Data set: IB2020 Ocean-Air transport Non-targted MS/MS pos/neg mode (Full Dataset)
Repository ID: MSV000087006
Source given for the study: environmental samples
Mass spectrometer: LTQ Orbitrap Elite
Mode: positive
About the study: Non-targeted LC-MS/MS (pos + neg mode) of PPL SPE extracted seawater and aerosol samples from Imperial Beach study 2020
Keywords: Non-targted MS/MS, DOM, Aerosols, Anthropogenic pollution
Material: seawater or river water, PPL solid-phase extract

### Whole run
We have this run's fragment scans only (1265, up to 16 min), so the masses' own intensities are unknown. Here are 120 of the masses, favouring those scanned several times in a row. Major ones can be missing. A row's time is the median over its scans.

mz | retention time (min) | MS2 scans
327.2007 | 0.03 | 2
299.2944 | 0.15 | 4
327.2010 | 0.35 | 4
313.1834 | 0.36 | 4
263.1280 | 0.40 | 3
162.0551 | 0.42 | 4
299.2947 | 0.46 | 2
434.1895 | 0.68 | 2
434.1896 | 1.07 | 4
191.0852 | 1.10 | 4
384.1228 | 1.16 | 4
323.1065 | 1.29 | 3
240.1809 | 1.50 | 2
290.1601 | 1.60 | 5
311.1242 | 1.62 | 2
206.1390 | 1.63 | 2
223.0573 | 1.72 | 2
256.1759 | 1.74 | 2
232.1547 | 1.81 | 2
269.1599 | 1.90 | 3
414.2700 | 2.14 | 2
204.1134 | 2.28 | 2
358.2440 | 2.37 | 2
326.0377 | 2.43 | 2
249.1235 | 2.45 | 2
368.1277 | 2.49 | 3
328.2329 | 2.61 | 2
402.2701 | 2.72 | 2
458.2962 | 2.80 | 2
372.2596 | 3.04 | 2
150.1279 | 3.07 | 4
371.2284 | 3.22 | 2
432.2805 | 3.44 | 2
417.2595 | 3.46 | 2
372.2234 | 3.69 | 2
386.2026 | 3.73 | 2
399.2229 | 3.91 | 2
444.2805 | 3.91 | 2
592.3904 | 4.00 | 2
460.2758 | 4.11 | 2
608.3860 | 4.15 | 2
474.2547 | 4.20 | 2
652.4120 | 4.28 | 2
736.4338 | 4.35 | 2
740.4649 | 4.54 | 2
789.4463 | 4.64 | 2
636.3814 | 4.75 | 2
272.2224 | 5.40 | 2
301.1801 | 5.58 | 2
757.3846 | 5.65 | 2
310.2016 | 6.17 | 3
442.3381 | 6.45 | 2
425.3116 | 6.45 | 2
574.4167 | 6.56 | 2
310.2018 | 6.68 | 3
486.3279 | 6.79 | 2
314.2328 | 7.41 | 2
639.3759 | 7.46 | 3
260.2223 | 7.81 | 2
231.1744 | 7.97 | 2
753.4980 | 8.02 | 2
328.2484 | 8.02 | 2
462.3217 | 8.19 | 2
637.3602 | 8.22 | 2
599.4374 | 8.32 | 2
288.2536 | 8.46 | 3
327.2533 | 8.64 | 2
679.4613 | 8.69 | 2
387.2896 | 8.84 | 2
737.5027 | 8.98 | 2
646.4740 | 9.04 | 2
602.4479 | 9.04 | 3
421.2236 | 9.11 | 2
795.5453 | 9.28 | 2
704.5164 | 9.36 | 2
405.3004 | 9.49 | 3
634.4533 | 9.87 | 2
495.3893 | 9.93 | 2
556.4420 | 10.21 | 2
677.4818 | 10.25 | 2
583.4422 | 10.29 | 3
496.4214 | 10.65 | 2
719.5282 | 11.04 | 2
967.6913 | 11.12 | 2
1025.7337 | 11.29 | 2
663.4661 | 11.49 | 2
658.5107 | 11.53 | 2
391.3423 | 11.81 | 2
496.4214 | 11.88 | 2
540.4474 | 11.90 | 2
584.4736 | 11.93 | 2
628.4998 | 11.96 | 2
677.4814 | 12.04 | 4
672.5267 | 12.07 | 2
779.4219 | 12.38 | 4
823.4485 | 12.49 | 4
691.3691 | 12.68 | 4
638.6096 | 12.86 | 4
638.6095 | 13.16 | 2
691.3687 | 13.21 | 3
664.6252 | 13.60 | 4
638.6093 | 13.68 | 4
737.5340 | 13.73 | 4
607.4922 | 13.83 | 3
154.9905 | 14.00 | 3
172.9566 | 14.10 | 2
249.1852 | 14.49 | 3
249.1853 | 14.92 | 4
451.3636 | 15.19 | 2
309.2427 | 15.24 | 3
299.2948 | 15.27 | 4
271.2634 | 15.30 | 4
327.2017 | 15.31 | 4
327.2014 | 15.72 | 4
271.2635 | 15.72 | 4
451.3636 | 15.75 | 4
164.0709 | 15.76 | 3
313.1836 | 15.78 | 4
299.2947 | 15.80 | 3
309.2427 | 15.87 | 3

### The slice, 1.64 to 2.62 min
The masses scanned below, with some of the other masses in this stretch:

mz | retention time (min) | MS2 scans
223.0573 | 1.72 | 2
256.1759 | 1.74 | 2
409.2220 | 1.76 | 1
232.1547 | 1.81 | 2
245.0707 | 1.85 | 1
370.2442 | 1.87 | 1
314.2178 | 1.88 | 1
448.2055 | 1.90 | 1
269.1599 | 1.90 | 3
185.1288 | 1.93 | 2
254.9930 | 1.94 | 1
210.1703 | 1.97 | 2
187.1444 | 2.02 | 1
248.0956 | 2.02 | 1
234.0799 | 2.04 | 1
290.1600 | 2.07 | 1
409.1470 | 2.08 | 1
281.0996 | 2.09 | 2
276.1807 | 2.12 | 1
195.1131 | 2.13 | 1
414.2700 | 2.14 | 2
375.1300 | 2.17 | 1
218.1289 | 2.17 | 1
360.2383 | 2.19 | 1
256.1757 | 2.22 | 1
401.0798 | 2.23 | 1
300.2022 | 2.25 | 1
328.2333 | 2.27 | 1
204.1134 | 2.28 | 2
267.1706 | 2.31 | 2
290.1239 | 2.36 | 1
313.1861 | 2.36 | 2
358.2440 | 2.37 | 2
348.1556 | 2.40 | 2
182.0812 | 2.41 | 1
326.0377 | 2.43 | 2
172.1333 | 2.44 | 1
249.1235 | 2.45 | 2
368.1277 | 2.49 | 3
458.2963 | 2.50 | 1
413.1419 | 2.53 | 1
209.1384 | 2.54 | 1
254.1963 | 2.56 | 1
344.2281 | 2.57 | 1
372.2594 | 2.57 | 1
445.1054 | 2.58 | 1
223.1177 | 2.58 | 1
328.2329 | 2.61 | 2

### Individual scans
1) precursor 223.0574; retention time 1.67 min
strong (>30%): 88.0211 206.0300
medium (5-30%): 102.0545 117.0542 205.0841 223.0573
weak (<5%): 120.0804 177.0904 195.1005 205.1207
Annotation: Tentatively 2-amino-4-(dimethylcarbamothioylsulfanyl)butanoic acid, CN(C)C(=S)SCCC(N)C(=O)O (C7H14N2O2S2, [M+H]+). Class: Carboxylic acids and derivatives.
Fragment ions: 88.0211 C3H6NS+; 102.0545 C4H8NO2+; 206.0300 C7H12NO2S2+; 223.0573 C7H15N2O2S2+ (precursor)
Chance of each structure for C7H14N2O2S2 [M+H]+: 2-amino-4-(dimethylcarbamothioylsulfanyl)butanoic acid, CN(C)C(=S)SCCC(N)C(=O)O: 0.53; other: 0.47

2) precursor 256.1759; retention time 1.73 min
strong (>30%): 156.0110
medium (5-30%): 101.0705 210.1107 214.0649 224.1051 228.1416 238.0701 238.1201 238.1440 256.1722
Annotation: Ion formula probably C10H26NO6+. This ion alone may not settle the call.

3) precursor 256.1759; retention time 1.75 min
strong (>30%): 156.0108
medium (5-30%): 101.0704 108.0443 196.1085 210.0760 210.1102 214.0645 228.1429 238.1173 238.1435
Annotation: Fragments with one fitting formula: 101.0704 C4H9N2O+.

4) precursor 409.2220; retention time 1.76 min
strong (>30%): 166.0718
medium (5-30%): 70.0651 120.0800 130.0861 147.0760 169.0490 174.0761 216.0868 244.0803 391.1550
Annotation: Fragments with one fitting formula: 169.0490 C8H9O4+, 166.0718 C6H8N5O+, 147.0760 C5H11N2O3+, 130.0861 C6H12NO2+, 120.0800 C8H10N+, 70.0651 C4H8N+.

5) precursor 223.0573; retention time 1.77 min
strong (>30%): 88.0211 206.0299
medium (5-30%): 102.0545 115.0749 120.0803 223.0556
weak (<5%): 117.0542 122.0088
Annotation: Tentatively 2-amino-4-(dimethylcarbamothioylsulfanyl)butanoic acid, CN(C)C(=S)SCCC(N)C(=O)O (C7H14N2O2S2, [M+H]+). Class: Carboxylic acids and derivatives.
Fragment ions: 88.0211 C3H6NS+; 102.0545 C4H8NO2+; 115.0749 C6H11O2+; 206.0299 C7H12NO2S2+; 223.0556 C7H15N2O2S2+ (precursor)
Chance of each structure for C7H14N2O2S2 [M+H]+: 2-amino-4-(dimethylcarbamothioylsulfanyl)butanoic acid, CN(C)C(=S)SCCC(N)C(=O)O: 0.54; other: 0.46

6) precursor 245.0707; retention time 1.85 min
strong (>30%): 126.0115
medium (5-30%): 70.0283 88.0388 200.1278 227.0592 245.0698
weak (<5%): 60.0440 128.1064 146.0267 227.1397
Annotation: Tentatively CON=C(C(=O)NCCO)c1csc(N)n1 (C8H12N4O3S, [M+H]+).
Fragment ions: 70.0283 C3H4NO+; 88.0388 C3H6NO2+; 126.0115 C4H4N3S+; 227.0592 C8H11N4O2S+; 245.0698 C8H13N4O3S+ (precursor)
Chance of each structure for C8H12N4O3S [M+H]+: CON=C(C(=O)NCCO)c1csc(N)n1: 0.51; other: 0.49

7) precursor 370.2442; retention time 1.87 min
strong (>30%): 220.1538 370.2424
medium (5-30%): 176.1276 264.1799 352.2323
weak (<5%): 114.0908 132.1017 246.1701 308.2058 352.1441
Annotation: The ion is C16H36NO8+.
Fragment ions: 114.0908 C6H12NO+; 176.1276 C8H18NO3+; 220.1538 C10H22NO4+; 264.1799 C12H26NO5+; 308.2058 C14H30NO6+; 352.2323 C16H34NO7+; 370.2424 C16H36NO8+ (precursor)

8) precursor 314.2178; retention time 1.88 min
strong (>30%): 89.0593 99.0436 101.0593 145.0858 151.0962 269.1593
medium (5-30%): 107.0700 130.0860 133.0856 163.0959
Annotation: Ion formula probably C13H32NO7+.
Fragment ions: 89.0593 C4H9O2+; 99.0436 C5H7O2+; 101.0593 C5H9O2+; 107.0700 C4H11O3+; 133.0856 C6H13O3+; 145.0858 C7H13O3+; 151.0962 C6H15O4+; 163.0959 C7H15O4+; 269.1593 C11H25O7+

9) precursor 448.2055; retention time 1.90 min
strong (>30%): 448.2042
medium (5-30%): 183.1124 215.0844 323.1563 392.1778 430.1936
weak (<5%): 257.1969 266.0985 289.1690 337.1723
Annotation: Mass differences fit H2O to 430.1936. Candidate ion formulas, none certain: C26H30N3O2S+, score 0.67; C20H31N3NaO7+, score 0.21. Top candidate: [M+H]+ of C26H29N3O2S. Under C26H30N3O2S+: fragments: 430.1936 C26H28N3OS+, 392.1778 C23H26N3OS+, 337.1723 C21H25N2S+, 323.1563 C20H23N2S+, 289.1690 C20H21N2+, 266.0985 C17H16NS+, 183.1124 C9H15N2O2+.

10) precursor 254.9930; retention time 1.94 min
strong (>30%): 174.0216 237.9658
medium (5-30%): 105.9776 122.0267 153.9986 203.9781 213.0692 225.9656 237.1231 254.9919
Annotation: Likely calcium adduct ion: CaC8H6N3O3Na+.

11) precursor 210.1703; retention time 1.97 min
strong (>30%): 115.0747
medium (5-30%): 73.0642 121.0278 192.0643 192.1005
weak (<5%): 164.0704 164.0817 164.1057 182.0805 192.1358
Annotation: No annotation.

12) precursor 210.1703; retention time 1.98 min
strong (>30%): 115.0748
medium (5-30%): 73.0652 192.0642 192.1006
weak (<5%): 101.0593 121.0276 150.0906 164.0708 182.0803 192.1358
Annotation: Ion formula probably C9H24NO4+. This ion alone may not settle the call.
Fragment ions: 73.0652 C4H9O+; 115.0748 C6H11O2+

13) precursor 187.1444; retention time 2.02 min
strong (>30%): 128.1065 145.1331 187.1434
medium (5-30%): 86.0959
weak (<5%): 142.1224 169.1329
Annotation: C9H18N2O2, seen as [M+H]+; assigned to N-(5-acetamidopentyl)acetamide, CC(=O)NCCCCCNC(C)=O. Class: Carboxylic acids and derivatives.
Fragment ions: 86.0959 C5H12N+; 128.1065 C7H14NO+ (piece *CCCCCNC(C)=O); 142.1224 C8H16NO+; 145.1331 C7H17N2O+; 169.1329 C9H17N2O+; 187.1434 C9H19N2O2+ (precursor)
Chance of each structure for C9H18N2O2 [M+H]+: N-(5-acetamidopentyl)acetamide, CC(=O)NCCCCCNC(C)=O: 1.00; other: 0.00

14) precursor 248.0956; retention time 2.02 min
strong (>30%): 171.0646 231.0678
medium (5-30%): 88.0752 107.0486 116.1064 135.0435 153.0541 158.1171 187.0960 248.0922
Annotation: Ion formula probably C10H18NO4S+.
Fragment ions: 107.0486 C7H7O+; 135.0435 C8H7O2+; 153.0541 C8H9O3+; 158.1171 C8H16NO2+; 171.0646 C8H11O4+; 187.0960 C9H15O4+; 231.0678 C10H15O4S+; 248.0922 C10H18NO4S+ (precursor)

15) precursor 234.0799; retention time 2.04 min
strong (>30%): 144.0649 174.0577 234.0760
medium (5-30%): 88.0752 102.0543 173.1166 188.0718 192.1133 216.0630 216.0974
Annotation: Mass differences fit C2H4O2 to 174.0577. Candidate ion formulas, none certain: C9H16NO4S+, score 0.72. Top candidate: [M+H]+ of C9H15NO4S. Under C9H16NO4S+: peaks explained: 174.0577 C7H12NO2S+, 144.0649 C6H10NO3+, 102.0543 C4H8NO2+, 88.0752 C4H10NO+.

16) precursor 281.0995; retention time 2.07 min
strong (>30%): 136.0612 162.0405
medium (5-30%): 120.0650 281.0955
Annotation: Tentatively 3-hydroxy-2-(7H-purin-6-ylcarbamoylamino)butanoic acid, CC(O)C(NC(=O)Nc1ncnc2nc[nH]c12)C(=O)O (C10H12N6O4, [M+H]+).
Fragment ions: 120.0650 C4H10NO3+; 136.0612 C5H6N5+; 162.0405 C6H4N5O+; 281.0955 C10H13N6O4+ (precursor)
Chance of each structure for C10H12N6O4 [M+H]+: 3-hydroxy-2-(7H-purin-6-ylcarbamoylamino)butanoic acid, CC(O)C(NC(=O)Nc1ncnc2nc[nH]c12)C(=O)O: 0.66; other: 0.34

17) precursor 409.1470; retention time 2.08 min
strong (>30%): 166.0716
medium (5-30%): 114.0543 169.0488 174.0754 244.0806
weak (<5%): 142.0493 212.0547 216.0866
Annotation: Candidate ion formulas, none certain: C16H21N6O7+, score 0.67. Top candidate: [M+H]+ of C16H20N6O7. Under C16H21N6O7+: peaks explained: 244.0806 C10H14NO6+, 174.0754 C7H12NO4+, 169.0488 C8H9O4+, 166.0716 C6H8N5O+, 114.0543 C5H8NO2+.

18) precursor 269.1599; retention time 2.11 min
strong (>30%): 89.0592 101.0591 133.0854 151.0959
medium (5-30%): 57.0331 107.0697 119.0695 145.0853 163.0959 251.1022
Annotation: Candidate ion formulas, none certain: C11H25O7+, score 0.78. Top candidate: [M+H]+ of C11H24O7. Under C11H25O7+: fragments: 163.0959 C7H15O4+, 151.0959 C6H15O4+, 145.0853 C7H13O3+, 133.0854 C6H13O3+, 119.0695 C5H11O3+, 107.0697 C4H11O3+, 101.0591 C5H9O2+, 89.0592 C4H9O2+, 57.0331 C3H5O+.

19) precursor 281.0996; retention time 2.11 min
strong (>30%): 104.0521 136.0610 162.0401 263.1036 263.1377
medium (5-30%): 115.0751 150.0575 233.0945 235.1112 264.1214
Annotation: The ion is C10H13N6O4+.

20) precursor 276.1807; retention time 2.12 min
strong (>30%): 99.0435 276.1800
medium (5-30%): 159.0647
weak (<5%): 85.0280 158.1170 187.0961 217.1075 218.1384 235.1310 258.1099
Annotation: The ion is C13H26NO5+.
Fragment ions: 99.0435 C5H7O2+; 159.0647 C7H11O4+; 187.0961 C9H15O4+; 276.1800 C13H26NO5+ (precursor)

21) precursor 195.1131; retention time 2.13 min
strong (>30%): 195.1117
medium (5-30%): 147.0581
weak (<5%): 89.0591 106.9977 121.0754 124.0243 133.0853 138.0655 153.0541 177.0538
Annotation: Ion formula probably C10H15N2O2+. A better scan would help confirm this.

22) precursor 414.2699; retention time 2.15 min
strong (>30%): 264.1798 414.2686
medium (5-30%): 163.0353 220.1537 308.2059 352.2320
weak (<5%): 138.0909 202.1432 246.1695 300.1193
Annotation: Ion C18H40NO9+, likely [M+H]+ of C18H39NO9; structure open.
Fragment ions: 138.0909 C8H12NO+; 220.1537 C10H22NO4+; 264.1798 C12H26NO5+; 308.2059 C14H30NO6+; 352.2320 C16H34NO7+; 414.2686 C18H40NO9+ (precursor)

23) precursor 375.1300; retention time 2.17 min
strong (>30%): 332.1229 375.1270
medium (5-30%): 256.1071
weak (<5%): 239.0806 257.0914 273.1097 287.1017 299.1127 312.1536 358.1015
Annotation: Ion C17H19N4O6+, likely [M+H]+ of C17H18N4O6; structure open. Class: Indoles and derivatives.
Fragment ions: 239.0806 C14H11N2O2+; 256.1071 C14H14N3O2+; 299.1127 C15H15N4O3+; 332.1229 C16H18N3O5+; 375.1270 C17H19N4O6+ (precursor)

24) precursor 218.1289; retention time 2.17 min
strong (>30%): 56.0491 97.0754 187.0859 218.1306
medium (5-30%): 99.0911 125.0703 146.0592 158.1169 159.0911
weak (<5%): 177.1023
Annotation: Level 3: related to the [M+H]+ ion of Isopyrin, Cc1c(NC(C)C)c(=O)n(-c2ccccc2)n1C, with -C2H4 (-28.0313 Da). (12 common, 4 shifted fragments) So [M+H]+ of C12H15N3O. The formula is firmer than the structure.
Fragment ions: 56.0491 C3H6N+; 97.0754 C5H9N2+; 99.0911 C5H11N2+; 125.0703 C6H9N2O+; 146.0592 C9H8NO+; 159.0911 C10H11N2+; 177.1023 C10H13N2O+; 187.0859 C11H11N2O+

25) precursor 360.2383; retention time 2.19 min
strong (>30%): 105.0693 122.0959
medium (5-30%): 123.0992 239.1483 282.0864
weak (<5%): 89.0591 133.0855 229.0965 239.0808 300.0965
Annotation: Ion formula probably C18H34NO6+.
Fragment ions: 105.0693 C8H9+; 239.1483 C10H23O6+

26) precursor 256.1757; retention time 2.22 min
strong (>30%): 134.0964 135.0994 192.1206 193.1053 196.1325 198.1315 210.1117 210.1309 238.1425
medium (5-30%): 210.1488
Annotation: Not annotated.

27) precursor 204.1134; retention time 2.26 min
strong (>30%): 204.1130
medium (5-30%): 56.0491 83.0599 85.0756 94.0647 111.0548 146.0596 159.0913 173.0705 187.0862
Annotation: 4-Aminoantipyrine, C11H13N3O, [M+H]+, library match (level 2). SMILES Cc1c(N)c(=O)n(-c2ccccc2)n1C. Compound class: Organoheterocyclic compounds / Azoles.
Fragment ions: 56.0491 C3H6N+; 83.0599 C4H7N2+; 85.0756 C4H9N2+; 94.0647 C6H8N+; 111.0548 C5H7N2O+; 146.0596 C9H8NO+; 159.0913 C10H11N2+; 173.0705 C10H9N2O+; 187.0862 C11H11N2O+; 204.1130 C11H14N3O+ (precursor)

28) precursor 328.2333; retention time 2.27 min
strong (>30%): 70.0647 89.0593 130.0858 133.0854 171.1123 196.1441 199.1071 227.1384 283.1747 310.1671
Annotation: Ion formula probably C14H34NO7+. Class: Organooxygen compounds. A better scan would help confirm this.
Fragment ions: 89.0593 C4H9O2+; 133.0854 C6H13O3+; 283.1747 C12H27O7+

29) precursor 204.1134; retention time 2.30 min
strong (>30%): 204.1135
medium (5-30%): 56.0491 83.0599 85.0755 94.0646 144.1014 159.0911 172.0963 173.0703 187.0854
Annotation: The ion is C11H14N3O+.
Fragment ions: 56.0491 C3H6N+; 83.0599 C4H7N2+; 85.0755 C4H9N2+; 94.0646 C6H8N+; 159.0911 C10H11N2+; 173.0703 C10H9N2O+; 187.0854 C11H11N2O+; 204.1135 C11H14N3O+ (precursor)

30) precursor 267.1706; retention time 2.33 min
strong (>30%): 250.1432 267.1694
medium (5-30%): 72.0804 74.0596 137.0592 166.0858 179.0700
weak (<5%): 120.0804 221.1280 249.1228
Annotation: Likely COc1cc(CCC(=O)NCCCCN)ccc1O (C14H22N2O3, [M+H]+). Class: Phenols.
Fragment ions: 72.0804 C4H10N+ (piece *CCCCN); 74.0596 C3H8NO+; 137.0592 C8H9O2+ (piece *Cc1ccc(O)c(OC)c1); 166.0858 C9H12NO2+; 179.0700 C10H11O3+ (piece *C(=O)CCc1ccc(O)c(OC)c1); 250.1432 C14H20NO3+; 267.1694 C14H23N2O3+ (precursor)
Chance of each structure for C14H22N2O3 [M+H]+: COc1cc(CCC(=O)NCCCCN)ccc1O: 0.71; other: 0.29

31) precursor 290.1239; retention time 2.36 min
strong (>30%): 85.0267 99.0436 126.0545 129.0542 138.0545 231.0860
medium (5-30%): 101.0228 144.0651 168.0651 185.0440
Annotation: Ion formula probably C12H20NO7+.
Fragment ions: 99.0436 C5H7O2+; 101.0228 C4H5O3+; 126.0545 C6H8NO2+; 129.0542 C6H9O3+; 138.0545 C7H8NO2+; 144.0651 C6H10NO3+; 168.0651 C8H10NO3+; 185.0440 C8H9O5+; 231.0860 C10H15O6+

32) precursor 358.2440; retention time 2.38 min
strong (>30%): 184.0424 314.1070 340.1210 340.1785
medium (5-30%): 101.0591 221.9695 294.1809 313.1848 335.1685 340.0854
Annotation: Ion formula probably C15H36NO8+. A better scan would help confirm this.

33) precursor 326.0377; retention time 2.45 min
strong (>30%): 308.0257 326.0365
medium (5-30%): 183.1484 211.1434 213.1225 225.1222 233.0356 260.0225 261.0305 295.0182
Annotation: Likely Urothion, CSc1c(C(O)CO)sc2nc3nc(N)[nH]c(=O)c3nc12 (C11H11N5O3S2, [M+H]+).
Fragment ions: 233.0356 C9H7N5OS+•; 260.0225 C10H6N5O2S+; 261.0305 C10H7N5O2S+•; 295.0182 C10H9N5O2S2+•; 308.0257 C11H10N5O2S2+; 326.0365 C11H12N5O3S2+ (precursor)
Chance of each structure for C11H11N5O3S2 [M+H]+: Urothion, CSc1c(C(O)CO)sc2nc3nc(N)[nH]c(=O)c3nc12: 0.71; other: 0.29

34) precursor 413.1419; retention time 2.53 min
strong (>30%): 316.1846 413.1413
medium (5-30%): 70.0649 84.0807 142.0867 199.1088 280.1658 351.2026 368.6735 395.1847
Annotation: Ion formula probably C15H21N6O8+. A better scan would help confirm this.

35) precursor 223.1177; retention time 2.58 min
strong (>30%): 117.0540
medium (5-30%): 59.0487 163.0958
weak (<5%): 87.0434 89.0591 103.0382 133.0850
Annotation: Ion C9H19O6+, likely [M+H]+ of C9H18O6; structure open. Class: Carboxylic acids and derivatives.
Fragment ions: 59.0487 C3H7O+; 87.0434 C4H7O2+; 89.0591 C4H9O2+; 117.0540 C5H9O3+; 163.0958 C7H15O4+
Chance of each structure for C9H18O6 [M+H]+: methyl 2-[2-[2-(2-hydroxyethoxy)ethoxy]ethoxy]acetate, COC(=O)COCCOCCOCCO: 0.22; 2-[2-(2-hydroxyethoxy)ethoxy]ethyl 2-methoxyacetate, COCC(=O)OCCOCCOCCO: 0.12; other: 0.66

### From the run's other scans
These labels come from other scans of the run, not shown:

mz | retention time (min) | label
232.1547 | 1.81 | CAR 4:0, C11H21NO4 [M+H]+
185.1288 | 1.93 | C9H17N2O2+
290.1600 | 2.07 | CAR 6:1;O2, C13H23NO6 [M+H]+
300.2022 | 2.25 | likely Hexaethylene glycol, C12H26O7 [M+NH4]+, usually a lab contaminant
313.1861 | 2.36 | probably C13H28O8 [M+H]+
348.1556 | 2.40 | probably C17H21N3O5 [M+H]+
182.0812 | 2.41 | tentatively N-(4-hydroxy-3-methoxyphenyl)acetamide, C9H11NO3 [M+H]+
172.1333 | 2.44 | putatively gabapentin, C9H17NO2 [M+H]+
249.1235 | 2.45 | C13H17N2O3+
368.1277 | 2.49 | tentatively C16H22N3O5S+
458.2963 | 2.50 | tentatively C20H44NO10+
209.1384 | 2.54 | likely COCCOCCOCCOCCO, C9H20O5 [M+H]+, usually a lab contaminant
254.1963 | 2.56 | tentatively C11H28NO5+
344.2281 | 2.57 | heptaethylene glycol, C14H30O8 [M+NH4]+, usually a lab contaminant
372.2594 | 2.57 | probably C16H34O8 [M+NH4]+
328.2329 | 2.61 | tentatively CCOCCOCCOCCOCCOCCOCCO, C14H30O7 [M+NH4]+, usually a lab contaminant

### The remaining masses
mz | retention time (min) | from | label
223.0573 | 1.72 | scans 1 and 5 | tentatively 2-amino-4-(dimethylcarbamothioylsulfanyl)butanoic acid, C7H14N2O2S2 [M+H]+
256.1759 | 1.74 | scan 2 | tentatively C10H26NO6+, in a PEG-type series, so probably a contaminant
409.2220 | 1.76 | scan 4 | unknown
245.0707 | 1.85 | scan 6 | tentatively CON=C(C(=O)NCCO)c1csc(N)n1, C8H12N4O3S [M+H]+
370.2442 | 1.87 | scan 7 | C16H36NO8+
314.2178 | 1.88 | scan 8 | tentatively C13H32NO7+
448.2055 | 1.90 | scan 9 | unknown
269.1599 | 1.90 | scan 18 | unknown
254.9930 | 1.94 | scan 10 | probably a calcium adduct ion
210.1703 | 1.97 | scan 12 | tentatively C9H24NO4+
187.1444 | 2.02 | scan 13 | N-(5-acetamidopentyl)acetamide, C9H18N2O2 [M+H]+
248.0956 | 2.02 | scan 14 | tentatively C10H18NO4S+
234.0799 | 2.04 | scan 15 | unknown
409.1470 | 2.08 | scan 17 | unknown
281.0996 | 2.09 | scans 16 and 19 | tentatively 3-hydroxy-2-(7H-purin-6-ylcarbamoylamino)butanoic acid, C10H12N6O4 [M+H]+
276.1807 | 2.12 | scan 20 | C13H26NO5+
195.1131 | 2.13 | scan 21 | tentatively C10H15N2O2+
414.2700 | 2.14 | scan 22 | probably C18H39NO9 [M+H]+
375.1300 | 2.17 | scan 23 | probably C17H18N4O6 [M+H]+
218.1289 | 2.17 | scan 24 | probably C12H15N3O [M+H]+
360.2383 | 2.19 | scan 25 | tentatively C18H34NO6+
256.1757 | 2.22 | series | probably an ethoxylated polymer, one of a series 44.026 Da apart in neutral mass
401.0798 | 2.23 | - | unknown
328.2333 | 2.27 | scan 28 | tentatively C14H34NO7+
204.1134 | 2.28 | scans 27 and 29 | putatively 4-Aminoantipyrine, C11H13N3O [M+H]+
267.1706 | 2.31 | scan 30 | likely COc1cc(CCC(=O)NCCCCN)ccc1O, C14H22N2O3 [M+H]+
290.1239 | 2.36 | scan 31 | tentatively C12H20NO7+
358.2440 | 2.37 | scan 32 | tentatively C15H36NO8+
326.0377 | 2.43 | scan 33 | likely Urothion, C11H11N5O3S2 [M+H]+
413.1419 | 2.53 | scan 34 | tentatively C15H21N6O8+
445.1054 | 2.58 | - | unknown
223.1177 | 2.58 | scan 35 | probably C9H18O6 [M+H]+, in a PEG-type series, so probably a contaminant